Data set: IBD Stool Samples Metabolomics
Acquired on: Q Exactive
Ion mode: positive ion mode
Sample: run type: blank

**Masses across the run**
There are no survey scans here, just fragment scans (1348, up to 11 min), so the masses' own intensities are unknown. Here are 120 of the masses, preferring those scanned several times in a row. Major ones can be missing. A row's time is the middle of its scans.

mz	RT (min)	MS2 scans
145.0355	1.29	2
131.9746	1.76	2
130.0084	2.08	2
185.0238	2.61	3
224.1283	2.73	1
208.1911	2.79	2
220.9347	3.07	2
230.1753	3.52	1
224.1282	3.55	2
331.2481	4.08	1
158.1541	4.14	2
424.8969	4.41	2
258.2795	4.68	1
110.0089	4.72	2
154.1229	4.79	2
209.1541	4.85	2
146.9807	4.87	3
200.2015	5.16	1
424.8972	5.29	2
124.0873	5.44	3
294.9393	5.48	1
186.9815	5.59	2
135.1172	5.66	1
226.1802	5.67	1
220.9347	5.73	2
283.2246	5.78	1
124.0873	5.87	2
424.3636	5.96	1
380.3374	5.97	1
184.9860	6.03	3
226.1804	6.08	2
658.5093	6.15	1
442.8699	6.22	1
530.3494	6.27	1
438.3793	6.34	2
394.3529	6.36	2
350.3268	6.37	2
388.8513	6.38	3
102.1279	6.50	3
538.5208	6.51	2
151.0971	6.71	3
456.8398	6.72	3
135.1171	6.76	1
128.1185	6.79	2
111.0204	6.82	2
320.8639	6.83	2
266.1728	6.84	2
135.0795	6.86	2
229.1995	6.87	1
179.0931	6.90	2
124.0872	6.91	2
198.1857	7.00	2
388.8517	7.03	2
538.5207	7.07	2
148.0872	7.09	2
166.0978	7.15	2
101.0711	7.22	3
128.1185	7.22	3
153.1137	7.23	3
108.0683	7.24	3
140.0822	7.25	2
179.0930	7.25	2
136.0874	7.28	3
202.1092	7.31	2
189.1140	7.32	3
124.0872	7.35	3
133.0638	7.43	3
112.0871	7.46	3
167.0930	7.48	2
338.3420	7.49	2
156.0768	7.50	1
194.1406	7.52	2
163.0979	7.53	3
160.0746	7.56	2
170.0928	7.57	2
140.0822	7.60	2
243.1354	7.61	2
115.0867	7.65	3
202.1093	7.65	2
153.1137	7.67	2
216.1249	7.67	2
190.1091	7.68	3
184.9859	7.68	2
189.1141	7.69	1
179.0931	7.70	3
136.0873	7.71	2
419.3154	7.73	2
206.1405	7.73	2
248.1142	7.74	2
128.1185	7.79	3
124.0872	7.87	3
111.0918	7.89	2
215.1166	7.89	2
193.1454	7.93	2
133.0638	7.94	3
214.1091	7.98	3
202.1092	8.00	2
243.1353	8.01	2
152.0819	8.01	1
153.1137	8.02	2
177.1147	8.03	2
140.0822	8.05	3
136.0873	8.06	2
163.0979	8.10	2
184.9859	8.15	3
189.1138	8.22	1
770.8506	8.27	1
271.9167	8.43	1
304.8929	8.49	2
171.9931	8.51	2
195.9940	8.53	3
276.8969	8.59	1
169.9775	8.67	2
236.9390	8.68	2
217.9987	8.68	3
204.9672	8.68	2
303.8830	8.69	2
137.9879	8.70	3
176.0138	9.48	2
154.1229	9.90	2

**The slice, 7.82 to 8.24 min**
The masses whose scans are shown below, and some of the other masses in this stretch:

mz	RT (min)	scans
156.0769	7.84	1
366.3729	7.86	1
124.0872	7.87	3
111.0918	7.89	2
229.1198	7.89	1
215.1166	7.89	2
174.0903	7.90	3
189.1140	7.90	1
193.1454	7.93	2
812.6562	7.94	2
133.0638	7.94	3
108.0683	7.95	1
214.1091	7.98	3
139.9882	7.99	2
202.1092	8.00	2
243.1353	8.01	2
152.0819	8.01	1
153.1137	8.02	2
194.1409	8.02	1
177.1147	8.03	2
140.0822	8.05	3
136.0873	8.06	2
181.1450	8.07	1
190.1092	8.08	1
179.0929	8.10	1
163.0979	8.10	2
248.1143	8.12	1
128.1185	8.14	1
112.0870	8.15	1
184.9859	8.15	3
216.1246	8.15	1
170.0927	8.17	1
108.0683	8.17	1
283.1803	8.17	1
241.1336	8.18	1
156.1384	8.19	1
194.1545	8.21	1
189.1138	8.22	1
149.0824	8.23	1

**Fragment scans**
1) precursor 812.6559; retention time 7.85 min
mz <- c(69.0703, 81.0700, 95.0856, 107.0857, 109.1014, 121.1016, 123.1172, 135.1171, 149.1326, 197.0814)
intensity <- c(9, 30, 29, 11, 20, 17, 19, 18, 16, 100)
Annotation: Fragments with one fitting formula: 149.1326 C11H17+, 135.1171 C10H15+, 123.1172 C9H15+, 121.1016 C9H13+, 109.1014 C8H13+, 107.0857 C8H11+, 95.0856 C7H11+, 81.0700 C6H9+, 69.0703 C5H9+. No confident formula. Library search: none.

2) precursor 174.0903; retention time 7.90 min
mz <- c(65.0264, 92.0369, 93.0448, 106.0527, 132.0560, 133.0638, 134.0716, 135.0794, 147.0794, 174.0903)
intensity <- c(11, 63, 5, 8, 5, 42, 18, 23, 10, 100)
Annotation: Neutral losses: HCN to 147.0794. Fragments with one fitting formula: 134.0716 C7H8N3+, 132.0560 C7H6N3+. No confident formula. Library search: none.

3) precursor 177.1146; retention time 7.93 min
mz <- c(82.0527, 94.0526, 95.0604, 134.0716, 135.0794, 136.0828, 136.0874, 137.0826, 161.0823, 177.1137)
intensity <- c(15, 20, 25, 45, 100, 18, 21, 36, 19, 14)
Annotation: Fragments with one fitting formula: 161.0823 C8H9N4+, 137.0826 C6H9N4+, 136.0874 C7H10N3+, 134.0716 C7H8N3+, 95.0604 C5H7N2+. No confident formula. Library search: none.

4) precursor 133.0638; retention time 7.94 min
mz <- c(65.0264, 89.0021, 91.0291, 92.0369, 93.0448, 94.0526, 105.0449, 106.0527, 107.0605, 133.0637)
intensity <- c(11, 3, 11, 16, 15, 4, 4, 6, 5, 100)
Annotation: Neutral losses: HCN to 106.0527. Fragments with one fitting formula: 105.0449 C6H5N2+, 93.0448 C5H5N2+, 91.0291 C5H3N2+. No confident formula. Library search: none.

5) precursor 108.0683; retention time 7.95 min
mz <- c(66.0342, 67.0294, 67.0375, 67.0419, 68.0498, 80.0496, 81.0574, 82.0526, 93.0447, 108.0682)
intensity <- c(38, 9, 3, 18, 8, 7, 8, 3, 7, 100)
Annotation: Neutral losses: HCN to 81.0574. Fragments with one fitting formula: 93.0447 C5H5N2+, 80.0496 C5H6N+, 68.0498 C4H6N+, 67.0294 C3H3N2+, 66.0342 C4H4N+. No confident formula. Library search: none.

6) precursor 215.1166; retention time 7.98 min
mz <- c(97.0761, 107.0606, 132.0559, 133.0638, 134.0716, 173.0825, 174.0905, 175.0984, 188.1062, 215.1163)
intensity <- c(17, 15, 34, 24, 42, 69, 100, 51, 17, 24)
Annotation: Neutral losses: HCN to 188.1062. Fragments with one fitting formula: 173.0825 C9H9N4+, 107.0606 C6H7N2+, 97.0761 C5H9N2+. No confident formula. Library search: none.

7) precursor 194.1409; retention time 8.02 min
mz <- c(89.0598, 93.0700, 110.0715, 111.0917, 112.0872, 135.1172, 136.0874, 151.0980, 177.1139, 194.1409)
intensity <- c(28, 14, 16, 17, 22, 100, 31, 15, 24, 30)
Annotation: Best ion formula, uncertain: C9H16N5+. The call may need more than this one scan.
Peak formulas, by exact mass:
  110.0715 C5H8N3+
  111.0917 C6H11N2+
  112.0872 C5H10N3+
  136.0874 C7H10N3+
  151.0980 C7H11N4+
  194.1409 C9H16N5+ (precursor)

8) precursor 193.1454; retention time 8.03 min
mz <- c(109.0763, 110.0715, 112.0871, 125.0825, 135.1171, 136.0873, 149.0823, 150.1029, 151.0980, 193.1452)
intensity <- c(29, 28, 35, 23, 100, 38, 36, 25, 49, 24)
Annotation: Best ion formula, uncertain: C10H17N4+. The call may need more than this one scan.
Peak formulas, by exact mass:
  109.0763 C6H9N2+
  110.0715 C5H8N3+
  112.0871 C5H10N3+
  125.0825 C5H9N4+
  136.0873 C7H10N3+
  149.0823 C7H9N4+
  150.1029 C8H12N3+
  151.0980 C7H11N4+
  193.1452 C10H17N4+ (precursor)

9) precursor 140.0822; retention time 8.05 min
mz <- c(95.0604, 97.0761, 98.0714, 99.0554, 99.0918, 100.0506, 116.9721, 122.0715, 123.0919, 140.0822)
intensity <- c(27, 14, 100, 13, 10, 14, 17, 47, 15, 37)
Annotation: Likely formula C6H9N3O ([M+H]+, ion C6H10N3O+).
Peak formulas, by exact mass:
  95.0604 C5H7N2+
  97.0761 C5H9N2+
  98.0714 C4H8N3+
  99.0554 C4H7N2O+
  100.0506 C3H6N3O+
  122.0715 C6H8N3+
  140.0822 C6H10N3O+ (precursor)

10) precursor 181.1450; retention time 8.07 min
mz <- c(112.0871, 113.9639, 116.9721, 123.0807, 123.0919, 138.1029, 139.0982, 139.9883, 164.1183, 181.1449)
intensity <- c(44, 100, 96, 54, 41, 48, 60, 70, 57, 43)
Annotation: The ion is C9H17N4+. Another ion of the same compound would help confirm this.
Peak formulas, by exact mass:
  112.0871 C5H10N3+
  123.0919 C7H11N2+
  138.1029 C7H12N3+
  139.0982 C6H11N4+
  164.1183 C9H14N3+
  181.1449 C9H17N4+ (precursor)

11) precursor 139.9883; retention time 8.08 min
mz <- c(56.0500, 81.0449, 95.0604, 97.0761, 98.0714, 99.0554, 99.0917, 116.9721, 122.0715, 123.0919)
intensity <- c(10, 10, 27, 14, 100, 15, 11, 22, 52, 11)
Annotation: No confident formula. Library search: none.

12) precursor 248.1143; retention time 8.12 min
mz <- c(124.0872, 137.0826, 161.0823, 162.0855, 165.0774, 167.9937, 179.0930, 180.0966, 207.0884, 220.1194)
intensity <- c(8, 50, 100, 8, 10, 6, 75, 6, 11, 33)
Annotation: Best ion formula, uncertain: C11H14N5O2+.
Peak formulas, by exact mass:
  124.0872 C6H10N3+
  137.0826 C6H9N4+
  161.0823 C8H9N4+
  165.0774 C7H9N4O+
  179.0930 C8H11N4O+
  207.0884 C9H11N4O2+
  220.1194 C10H14N5O+

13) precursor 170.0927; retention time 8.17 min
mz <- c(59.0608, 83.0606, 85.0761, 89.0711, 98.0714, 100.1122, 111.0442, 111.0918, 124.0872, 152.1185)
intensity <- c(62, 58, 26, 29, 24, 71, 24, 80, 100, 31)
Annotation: Likely formula C7H11N3O2 ([M+H]+, ion C7H12N3O2+).
Peak formulas, by exact mass:
  59.0608 C2H7N2+
  83.0606 C4H7N2+
  85.0761 C4H9N2+
  89.0711 C3H9N2O+
  98.0714 C4H8N3+
  111.0442 C6H7O2+
  111.0918 C6H11N2+
  124.0872 C6H10N3+
Possible structures (probability):
  1-Methyl-L-histidine, Cn1cnc(CC(N)C(=O)O)c1 as [M+H]+: 0.06
  3-methylhistidine, C[n+]1c[nH]cc1CC(N)C(=O)O as [M+H]+: 0.06
  2-(1H-imidazol-5-ylmethylamino)propanoic acid, CC(NCc1cnc[nH]1)C(=O)O as [M+H]+: 0.04
  other: 0.84

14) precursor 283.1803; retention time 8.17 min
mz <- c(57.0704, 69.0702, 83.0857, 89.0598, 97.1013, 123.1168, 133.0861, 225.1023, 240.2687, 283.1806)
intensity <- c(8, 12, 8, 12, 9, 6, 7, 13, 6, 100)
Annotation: Best ion formula, uncertain: C18H23N2O+. This scan alone may not settle the call.
Peak formulas, by exact mass:
  57.0704 C4H9+
  69.0702 C5H9+
  83.0857 C6H11+
  97.1013 C7H13+
  123.1168 C9H15+
  225.1023 C14H13N2O+
  283.1806 C18H23N2O+ (precursor)

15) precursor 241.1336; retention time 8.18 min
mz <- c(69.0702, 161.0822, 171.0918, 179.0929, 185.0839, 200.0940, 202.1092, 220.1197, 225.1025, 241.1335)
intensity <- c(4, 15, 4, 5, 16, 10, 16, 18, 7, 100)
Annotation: Fragments with one fitting formula: 171.0918 C11H11N2+, 69.0702 C5H9+. No confident formula. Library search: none.

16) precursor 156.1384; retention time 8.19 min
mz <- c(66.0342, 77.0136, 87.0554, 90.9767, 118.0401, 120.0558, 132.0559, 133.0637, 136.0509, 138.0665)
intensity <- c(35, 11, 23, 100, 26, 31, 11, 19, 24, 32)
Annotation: Best ion formula, uncertain: C9H18NO+. Some main peaks are unassigned, so the spectrum may be mixed.

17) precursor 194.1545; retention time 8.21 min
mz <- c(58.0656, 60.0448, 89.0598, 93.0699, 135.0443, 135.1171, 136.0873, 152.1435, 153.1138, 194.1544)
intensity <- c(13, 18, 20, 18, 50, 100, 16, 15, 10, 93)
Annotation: Likely formula C12H19NO ([M+H]+, ion C12H20NO+). This scan alone may not settle the call.
Peak formulas, by exact mass:
  58.0656 C3H8N+
  60.0448 C2H6NO+
  93.0699 C7H9+
  135.1171 C10H15+
  152.1435 C10H18N+
  194.1544 C12H20NO+ (precursor)

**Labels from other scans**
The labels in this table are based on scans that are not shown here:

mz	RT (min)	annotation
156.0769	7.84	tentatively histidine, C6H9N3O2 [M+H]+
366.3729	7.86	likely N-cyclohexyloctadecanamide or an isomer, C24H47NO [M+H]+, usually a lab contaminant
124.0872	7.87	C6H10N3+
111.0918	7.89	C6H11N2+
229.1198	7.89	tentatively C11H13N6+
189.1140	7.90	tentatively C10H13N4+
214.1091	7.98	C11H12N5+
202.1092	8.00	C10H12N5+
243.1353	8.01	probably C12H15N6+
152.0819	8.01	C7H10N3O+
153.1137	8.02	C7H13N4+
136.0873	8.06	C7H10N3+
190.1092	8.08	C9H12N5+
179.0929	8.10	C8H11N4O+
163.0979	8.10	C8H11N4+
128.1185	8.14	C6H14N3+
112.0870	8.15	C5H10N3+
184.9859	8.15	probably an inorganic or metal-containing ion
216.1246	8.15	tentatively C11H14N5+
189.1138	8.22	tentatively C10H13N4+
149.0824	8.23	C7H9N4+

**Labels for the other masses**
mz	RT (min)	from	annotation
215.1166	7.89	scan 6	not assigned
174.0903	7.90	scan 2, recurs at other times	not assigned (perhaps background, or a peak's tail)
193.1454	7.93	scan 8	tentatively C10H17N4+
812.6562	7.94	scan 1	not assigned
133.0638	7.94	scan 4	not assigned
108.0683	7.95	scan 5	not assigned
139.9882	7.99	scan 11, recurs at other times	not assigned (perhaps background, or a peak's tail)
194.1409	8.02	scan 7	tentatively C9H16N5+
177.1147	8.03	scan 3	not assigned
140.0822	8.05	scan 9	probably C6H9N3O [M+H]+
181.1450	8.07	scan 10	probably C9H17N4+
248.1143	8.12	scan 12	tentatively C11H14N5O2+
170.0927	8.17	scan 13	probably C7H11N3O2 [M+H]+
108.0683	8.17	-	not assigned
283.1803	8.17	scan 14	tentatively C18H23N2O+
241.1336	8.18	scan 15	not assigned
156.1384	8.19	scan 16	tentatively C9H18NO+ (the spectrum may be mixed)
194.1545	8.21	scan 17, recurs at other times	probably C12H19NO [M+H]+ (perhaps background, or a peak's tail)